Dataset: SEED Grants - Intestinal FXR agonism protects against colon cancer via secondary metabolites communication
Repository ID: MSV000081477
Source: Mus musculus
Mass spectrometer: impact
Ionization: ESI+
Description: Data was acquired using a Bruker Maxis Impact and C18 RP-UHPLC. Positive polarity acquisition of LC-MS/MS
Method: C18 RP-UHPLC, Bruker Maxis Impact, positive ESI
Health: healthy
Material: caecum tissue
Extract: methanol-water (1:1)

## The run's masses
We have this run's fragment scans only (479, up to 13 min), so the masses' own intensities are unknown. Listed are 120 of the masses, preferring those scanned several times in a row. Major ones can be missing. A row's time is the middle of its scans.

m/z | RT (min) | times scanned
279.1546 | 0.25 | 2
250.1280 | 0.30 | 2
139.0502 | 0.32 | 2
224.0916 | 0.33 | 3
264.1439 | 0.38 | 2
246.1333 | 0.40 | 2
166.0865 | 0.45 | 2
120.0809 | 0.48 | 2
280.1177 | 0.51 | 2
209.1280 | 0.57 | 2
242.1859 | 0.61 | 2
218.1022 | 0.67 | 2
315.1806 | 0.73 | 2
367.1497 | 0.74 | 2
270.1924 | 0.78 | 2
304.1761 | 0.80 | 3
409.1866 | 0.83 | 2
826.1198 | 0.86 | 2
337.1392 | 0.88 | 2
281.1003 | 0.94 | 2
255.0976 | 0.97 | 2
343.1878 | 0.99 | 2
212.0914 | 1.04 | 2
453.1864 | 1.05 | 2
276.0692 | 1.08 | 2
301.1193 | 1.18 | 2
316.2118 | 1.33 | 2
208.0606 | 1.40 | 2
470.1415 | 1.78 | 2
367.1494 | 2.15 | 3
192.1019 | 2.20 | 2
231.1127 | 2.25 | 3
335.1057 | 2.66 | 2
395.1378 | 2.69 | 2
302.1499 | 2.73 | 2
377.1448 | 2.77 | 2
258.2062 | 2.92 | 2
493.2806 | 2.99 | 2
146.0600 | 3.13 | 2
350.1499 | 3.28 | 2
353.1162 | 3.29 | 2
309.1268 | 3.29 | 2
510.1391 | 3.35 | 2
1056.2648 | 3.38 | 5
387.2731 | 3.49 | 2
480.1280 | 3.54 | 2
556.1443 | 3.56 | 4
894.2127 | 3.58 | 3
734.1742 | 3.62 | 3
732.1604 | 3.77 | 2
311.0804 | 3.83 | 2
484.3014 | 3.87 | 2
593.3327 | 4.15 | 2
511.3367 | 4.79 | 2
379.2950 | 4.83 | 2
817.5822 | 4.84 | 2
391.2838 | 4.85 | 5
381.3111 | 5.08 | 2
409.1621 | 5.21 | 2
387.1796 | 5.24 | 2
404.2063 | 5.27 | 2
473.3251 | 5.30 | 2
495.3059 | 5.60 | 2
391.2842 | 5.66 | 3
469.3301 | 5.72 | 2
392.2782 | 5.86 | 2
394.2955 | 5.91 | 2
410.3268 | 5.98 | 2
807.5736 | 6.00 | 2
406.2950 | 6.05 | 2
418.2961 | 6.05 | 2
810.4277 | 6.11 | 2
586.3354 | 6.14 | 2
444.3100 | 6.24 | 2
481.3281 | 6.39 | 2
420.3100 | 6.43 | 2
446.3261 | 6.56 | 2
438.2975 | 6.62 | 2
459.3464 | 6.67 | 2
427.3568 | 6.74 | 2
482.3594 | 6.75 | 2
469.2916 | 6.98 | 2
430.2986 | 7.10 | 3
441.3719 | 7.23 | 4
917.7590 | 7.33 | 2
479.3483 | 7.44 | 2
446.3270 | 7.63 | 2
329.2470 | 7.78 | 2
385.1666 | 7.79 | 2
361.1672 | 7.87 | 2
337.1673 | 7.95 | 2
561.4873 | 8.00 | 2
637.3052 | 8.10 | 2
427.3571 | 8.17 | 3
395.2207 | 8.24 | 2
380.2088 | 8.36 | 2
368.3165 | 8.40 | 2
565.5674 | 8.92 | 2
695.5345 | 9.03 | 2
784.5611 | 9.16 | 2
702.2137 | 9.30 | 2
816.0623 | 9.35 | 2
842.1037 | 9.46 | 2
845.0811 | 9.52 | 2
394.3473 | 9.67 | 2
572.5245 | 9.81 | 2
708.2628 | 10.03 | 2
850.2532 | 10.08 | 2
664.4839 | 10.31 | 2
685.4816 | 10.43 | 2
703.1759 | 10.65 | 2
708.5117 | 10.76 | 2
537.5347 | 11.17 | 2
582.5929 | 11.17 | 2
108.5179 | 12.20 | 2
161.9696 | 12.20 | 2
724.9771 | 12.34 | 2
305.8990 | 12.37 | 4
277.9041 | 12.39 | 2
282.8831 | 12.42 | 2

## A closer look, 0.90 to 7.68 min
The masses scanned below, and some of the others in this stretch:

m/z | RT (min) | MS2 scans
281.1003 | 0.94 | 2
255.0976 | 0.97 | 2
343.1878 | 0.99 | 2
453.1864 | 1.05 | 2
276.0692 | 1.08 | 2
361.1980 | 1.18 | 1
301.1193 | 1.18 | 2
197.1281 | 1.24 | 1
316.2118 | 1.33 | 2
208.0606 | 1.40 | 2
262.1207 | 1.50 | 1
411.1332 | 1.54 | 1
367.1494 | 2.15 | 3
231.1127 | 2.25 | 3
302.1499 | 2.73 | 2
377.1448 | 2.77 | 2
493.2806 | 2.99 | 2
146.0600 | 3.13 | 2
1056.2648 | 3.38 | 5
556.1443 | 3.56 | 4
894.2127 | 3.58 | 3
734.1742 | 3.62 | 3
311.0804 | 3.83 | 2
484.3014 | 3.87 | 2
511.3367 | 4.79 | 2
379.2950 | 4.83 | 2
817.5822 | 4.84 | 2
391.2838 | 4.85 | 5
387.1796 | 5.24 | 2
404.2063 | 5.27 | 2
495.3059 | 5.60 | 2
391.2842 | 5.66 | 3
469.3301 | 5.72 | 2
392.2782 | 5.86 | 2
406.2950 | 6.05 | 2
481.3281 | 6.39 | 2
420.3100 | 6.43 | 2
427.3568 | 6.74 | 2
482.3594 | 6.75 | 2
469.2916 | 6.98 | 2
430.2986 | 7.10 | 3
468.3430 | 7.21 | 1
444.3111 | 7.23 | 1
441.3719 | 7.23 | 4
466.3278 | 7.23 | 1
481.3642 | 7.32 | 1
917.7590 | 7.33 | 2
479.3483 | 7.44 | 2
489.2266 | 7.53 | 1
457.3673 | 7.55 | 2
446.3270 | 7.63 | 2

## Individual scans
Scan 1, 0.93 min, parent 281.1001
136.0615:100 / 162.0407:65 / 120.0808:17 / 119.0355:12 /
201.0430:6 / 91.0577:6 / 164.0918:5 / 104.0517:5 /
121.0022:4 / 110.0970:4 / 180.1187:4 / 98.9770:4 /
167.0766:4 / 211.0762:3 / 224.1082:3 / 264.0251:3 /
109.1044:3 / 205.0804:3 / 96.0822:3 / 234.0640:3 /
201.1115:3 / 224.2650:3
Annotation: Ion C10H13N6O4+, likely [M+H]+ of C10H12N6O4; structure open. A better scan would help confirm this. (p = 0.81).
Candidates for C10H12N6O4 [M+H]+, with the chance of each: 3-hydroxy-2-(7H-purin-6-ylcarbamoylamino)butanoic acid, CC(O)C(NC(=O)Nc1ncnc2nc[nH]c12)C(=O)O 19%; 5-(6-aminopurin-9-yl)-3,4-dihydroxyoxolane-2-carboxamide, NC(=O)C1OC(n2cnc3c(N)ncnc32)C(O)C1O 5%; not listed 76%

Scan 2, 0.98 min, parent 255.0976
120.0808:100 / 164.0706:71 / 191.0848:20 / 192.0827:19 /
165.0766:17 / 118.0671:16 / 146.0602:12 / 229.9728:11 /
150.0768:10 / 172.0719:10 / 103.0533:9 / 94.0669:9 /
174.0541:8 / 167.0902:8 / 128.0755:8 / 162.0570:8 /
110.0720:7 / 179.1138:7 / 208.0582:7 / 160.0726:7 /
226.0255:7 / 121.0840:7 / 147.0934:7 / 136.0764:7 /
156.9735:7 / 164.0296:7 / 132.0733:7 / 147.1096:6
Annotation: Assigned product ions: 164.0706 C9H10NO2+, 150.0768 C5H12NO4+, 146.0602 C9H8NO+, 120.0808 C8H10N+. Ion formula probably C11H15N2O5+. (p = 0.58)

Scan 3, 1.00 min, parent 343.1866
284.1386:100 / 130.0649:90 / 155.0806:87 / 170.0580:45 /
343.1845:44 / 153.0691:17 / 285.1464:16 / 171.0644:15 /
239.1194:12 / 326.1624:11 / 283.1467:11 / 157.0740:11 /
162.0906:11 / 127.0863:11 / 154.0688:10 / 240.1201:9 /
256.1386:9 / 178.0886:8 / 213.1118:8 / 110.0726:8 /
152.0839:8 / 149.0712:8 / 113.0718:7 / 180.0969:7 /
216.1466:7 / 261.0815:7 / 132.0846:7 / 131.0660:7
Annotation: Ion C17H23N6O2+, likely [M+H]+ of C17H22N6O2; structure open. A better scan would help confirm this. (p = 0.71)

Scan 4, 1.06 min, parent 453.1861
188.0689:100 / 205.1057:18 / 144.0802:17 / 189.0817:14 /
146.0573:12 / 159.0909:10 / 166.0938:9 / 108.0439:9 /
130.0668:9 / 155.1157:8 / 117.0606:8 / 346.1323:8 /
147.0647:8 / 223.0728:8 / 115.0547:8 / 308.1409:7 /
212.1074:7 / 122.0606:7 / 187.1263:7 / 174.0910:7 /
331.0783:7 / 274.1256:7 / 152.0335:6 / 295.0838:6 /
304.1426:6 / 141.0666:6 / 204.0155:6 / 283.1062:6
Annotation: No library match. No confident formula. Fragments with one fitting formula: 159.0909 C10H11N2+, 144.0802 C10H10N+, 122.0606 C7H8NO+, 115.0547 C9H7+.

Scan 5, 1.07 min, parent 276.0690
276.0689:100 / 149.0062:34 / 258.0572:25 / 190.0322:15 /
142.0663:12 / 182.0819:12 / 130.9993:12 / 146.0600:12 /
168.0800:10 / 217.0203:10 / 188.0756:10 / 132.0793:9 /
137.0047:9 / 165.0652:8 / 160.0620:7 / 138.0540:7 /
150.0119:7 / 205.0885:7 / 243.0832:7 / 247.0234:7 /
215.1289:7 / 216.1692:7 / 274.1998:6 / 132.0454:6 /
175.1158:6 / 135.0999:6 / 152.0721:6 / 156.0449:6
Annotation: Ion formula probably C14H14NO3S+. A better scan would help confirm this.

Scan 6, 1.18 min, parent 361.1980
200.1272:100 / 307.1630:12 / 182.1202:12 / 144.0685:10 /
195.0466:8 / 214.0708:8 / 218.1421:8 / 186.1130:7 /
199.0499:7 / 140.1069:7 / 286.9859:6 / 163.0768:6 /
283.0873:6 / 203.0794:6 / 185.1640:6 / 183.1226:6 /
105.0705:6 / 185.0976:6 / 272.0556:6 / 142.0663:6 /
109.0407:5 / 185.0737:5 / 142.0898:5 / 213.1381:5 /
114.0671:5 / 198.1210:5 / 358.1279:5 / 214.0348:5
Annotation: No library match. No confident formula. Fragments with one fitting formula: 140.1069 C8H14NO+, 105.0705 C8H9+.

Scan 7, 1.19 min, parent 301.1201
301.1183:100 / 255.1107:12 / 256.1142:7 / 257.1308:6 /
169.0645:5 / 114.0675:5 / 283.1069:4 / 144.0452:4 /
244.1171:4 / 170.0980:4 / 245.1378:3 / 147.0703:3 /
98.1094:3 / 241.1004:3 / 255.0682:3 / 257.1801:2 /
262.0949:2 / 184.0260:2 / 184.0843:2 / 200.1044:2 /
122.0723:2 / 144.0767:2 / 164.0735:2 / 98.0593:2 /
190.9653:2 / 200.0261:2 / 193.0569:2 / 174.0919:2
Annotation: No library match. No confident formula. Neutral losses: CO2 to 257.1308, C2H4O2 to 241.1004.

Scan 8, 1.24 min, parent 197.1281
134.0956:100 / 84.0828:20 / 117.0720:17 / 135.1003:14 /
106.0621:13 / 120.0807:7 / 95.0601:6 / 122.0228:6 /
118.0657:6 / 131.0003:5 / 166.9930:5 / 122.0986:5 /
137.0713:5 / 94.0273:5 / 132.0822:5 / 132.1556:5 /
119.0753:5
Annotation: Composition C10H17N2O2+; not identified further. A better scan would help confirm this. (p = 0.98).
Candidates for C10H13NO2 [M+NH4]+, with the chance of each: CCc1ccc(CCOC=O)nc1 (in silico) 16%; not listed 84%

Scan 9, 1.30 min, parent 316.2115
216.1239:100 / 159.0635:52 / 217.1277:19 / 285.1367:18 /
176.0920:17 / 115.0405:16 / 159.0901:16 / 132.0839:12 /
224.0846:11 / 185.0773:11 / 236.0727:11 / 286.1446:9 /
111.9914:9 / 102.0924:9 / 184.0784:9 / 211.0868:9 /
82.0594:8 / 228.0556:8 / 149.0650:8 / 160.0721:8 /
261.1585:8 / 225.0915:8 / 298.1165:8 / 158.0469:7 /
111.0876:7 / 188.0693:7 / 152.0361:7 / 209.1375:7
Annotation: Ion formula probably C16H30NO5+.

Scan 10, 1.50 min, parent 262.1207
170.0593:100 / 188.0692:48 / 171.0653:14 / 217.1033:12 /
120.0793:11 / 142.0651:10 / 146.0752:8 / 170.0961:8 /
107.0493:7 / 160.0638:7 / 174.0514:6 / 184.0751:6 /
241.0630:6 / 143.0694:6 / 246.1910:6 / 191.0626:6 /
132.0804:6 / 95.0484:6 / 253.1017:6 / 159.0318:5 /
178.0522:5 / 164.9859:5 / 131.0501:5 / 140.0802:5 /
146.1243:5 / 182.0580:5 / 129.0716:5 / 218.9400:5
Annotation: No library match. No confident formula. Fragments with one fitting formula: 170.0961 C12H12N+, 142.0651 C10H8N+, 132.0804 C9H10N+, 107.0493 C7H7O+.

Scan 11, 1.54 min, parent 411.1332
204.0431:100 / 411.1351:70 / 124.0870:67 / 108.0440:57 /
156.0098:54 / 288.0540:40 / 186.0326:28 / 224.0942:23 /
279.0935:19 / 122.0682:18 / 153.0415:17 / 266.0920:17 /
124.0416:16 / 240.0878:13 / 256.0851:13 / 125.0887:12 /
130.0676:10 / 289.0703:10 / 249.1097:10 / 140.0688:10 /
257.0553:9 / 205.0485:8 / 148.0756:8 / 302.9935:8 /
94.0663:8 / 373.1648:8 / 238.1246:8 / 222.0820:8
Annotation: Ion C17H23N4O6S+, likely [M+H]+ of C17H22N4O6S; structure open. A better scan would help confirm this. (p = 0.86).
Candidates for C17H22N4O6S [M+H]+, with the chance of each: Cc1cc(C)nc(NS(=O)(=O)c2ccc(NC3OCC(O)C(O)C3O)cc2)n1 (in silico) 13%; Cc1cc(C)nc(NS(=O)(=O)c2ccc(NC3OC(CO)C(O)C3O)cc2)n1 (in silico) 3%; not listed 84%

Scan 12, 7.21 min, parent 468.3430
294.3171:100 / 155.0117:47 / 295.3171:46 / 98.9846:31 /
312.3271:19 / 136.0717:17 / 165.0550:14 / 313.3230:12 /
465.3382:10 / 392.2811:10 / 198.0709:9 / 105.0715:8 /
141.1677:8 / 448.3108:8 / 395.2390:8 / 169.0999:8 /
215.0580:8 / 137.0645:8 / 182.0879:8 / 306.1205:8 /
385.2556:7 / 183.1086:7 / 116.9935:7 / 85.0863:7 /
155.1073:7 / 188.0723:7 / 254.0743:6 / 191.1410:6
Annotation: Fragments: 312.3271 C20H42NO+, 165.0550 C9H9O3+, 155.1073 C9H15O2+, 98.9846 H4O4P+. Ion formula probably C23H51NO6P+.

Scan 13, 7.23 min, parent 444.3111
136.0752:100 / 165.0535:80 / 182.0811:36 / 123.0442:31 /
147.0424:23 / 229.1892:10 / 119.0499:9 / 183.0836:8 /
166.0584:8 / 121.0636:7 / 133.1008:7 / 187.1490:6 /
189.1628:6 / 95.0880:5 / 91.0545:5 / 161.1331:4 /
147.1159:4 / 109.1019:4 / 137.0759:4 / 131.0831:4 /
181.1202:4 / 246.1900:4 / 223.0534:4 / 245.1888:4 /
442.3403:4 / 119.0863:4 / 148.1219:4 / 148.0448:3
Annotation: Tentatively the lipid FA 18:2 amide of tyrosine (C27H41NO4, [M+H]+). A better scan would help confirm this. (p = 0.53)

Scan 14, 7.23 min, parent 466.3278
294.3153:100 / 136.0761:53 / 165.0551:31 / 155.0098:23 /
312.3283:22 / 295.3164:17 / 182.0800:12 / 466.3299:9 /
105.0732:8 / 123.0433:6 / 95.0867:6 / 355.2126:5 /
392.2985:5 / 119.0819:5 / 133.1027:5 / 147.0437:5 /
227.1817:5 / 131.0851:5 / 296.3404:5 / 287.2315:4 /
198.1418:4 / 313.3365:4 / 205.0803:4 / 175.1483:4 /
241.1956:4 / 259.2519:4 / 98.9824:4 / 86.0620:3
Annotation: Fragments: 294.3153 C20H40N+, 165.0551 C9H9O3+, 155.0098 C3H8O5P+, 136.0761 C8H10NO+. Ion C23H49NO6P+, likely [M+H]+ of C23H48NO6P; structure open. (p = 0.74)

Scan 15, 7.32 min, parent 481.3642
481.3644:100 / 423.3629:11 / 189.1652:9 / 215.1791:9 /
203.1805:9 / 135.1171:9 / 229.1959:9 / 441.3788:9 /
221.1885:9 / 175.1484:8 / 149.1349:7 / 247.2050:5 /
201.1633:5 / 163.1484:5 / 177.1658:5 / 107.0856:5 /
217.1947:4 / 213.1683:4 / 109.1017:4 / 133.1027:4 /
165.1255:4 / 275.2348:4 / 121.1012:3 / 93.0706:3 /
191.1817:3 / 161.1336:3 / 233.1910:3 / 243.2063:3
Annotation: Fragments: 423.3629 C30H47O+, 247.2050 C17H27O+, 229.1959 C17H25+, 215.1791 C16H23+, 175.1484 C13H19+, 135.1171 C10H15+. Ion C30H50NaO3+, likely [M+Na]+ of C30H50O3; structure open. (p = 0.84)

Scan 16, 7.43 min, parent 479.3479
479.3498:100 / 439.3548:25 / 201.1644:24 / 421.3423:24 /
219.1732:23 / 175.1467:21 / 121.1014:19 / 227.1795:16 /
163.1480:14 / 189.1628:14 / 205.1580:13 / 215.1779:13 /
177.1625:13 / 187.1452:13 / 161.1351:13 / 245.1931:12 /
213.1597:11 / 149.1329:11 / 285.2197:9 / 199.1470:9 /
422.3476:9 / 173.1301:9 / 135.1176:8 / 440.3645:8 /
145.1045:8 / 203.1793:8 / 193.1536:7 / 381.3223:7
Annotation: Ion formula probably C30H48NaO3+. A better scan would help confirm this. (p = 0.75)

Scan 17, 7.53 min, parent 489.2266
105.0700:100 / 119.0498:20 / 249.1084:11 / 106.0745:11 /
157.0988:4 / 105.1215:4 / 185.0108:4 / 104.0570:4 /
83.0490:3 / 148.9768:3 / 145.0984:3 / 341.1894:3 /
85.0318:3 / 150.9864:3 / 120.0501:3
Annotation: Ion formula probably C30H33O6+. This ion alone may not settle the call. (p = 0.77)

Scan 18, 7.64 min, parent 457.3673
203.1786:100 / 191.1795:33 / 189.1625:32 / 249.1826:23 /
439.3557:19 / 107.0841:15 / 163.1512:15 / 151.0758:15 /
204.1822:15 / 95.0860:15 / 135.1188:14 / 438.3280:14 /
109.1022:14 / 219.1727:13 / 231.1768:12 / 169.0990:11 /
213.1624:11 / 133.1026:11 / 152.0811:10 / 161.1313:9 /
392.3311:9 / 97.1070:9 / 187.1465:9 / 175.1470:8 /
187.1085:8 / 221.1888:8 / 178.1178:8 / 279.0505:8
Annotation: Assigned product ions: 439.3557 C30H47O2+, 203.1786 C15H23+, 191.1795 C14H23+, 151.0758 C9H11O2+. Composition C30H49O3+; not identified further.

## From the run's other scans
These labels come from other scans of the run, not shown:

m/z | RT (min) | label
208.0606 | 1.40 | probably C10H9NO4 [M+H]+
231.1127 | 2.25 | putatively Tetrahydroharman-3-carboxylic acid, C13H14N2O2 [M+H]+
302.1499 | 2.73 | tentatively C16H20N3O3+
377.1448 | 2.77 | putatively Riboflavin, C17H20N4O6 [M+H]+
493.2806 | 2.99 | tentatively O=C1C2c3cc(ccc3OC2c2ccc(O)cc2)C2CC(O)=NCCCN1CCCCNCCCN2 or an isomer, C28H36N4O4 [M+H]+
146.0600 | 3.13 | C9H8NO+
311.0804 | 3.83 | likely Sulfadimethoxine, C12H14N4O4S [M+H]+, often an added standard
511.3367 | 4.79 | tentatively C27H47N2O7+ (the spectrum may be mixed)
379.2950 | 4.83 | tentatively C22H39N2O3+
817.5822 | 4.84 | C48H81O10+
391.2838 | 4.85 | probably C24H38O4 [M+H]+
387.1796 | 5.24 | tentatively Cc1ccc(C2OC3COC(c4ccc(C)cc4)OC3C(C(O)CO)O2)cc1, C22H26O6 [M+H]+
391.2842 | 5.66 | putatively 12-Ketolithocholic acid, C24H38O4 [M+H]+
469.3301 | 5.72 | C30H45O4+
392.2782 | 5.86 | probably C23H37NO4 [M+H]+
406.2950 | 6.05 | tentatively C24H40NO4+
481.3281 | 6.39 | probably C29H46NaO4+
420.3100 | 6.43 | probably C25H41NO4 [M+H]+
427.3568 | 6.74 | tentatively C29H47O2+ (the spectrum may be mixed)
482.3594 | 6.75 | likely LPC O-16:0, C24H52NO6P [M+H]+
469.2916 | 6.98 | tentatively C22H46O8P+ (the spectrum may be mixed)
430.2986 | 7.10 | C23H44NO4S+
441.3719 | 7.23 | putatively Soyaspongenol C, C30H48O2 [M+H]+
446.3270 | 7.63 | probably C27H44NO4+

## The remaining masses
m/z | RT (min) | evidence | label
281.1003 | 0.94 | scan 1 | probably C10H12N6O4 [M+H]+
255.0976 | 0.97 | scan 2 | tentatively C11H15N2O5+
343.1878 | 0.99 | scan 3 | probably C17H22N6O2 [M+H]+
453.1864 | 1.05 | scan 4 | not assigned
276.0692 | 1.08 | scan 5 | tentatively C14H14NO3S+
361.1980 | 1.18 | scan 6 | not assigned
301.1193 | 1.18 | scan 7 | not assigned
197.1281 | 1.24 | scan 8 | probably C10H17N2O2+
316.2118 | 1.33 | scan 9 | tentatively C16H30NO5+
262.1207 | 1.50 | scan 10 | not assigned
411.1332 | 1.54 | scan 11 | probably C17H22N4O6S [M+H]+
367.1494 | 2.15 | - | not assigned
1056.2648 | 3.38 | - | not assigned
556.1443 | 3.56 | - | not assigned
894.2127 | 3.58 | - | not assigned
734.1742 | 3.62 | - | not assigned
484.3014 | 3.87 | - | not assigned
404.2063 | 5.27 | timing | probably [M+NH4]+ of the molecule that gives 387.1796 (C22H26O6)
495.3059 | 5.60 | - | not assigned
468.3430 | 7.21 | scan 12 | tentatively C23H51NO6P+
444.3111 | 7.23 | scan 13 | tentatively FA 18:2 amide of tyrosine, C27H41NO4 [M+H]+
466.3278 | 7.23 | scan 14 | probably C23H48NO6P [M+H]+
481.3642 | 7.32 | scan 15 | probably C30H50O3 [M+Na]+
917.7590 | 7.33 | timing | probably [2M+H]+ of the molecule that gives 481.3642 (C30H50O3)
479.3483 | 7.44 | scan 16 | tentatively C30H48NaO3+
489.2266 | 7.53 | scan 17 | tentatively C30H33O6+
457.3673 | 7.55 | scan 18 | probably C30H49O3+

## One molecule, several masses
- At 5.24 min, 2 masses probably come from one molecule, tentatively Cc1ccc(C2OC3COC(c4ccc(C)cc4)OC3C(C(O)CO)O2)cc1 (C22H26O6): 387.1796 [M+H]+ and 404.2063 [M+NH4]+.
- At 7.32 min, 2 masses probably come from one molecule, C30H50O3: 481.3642 [M+Na]+ and 917.7590 [2M+H]+.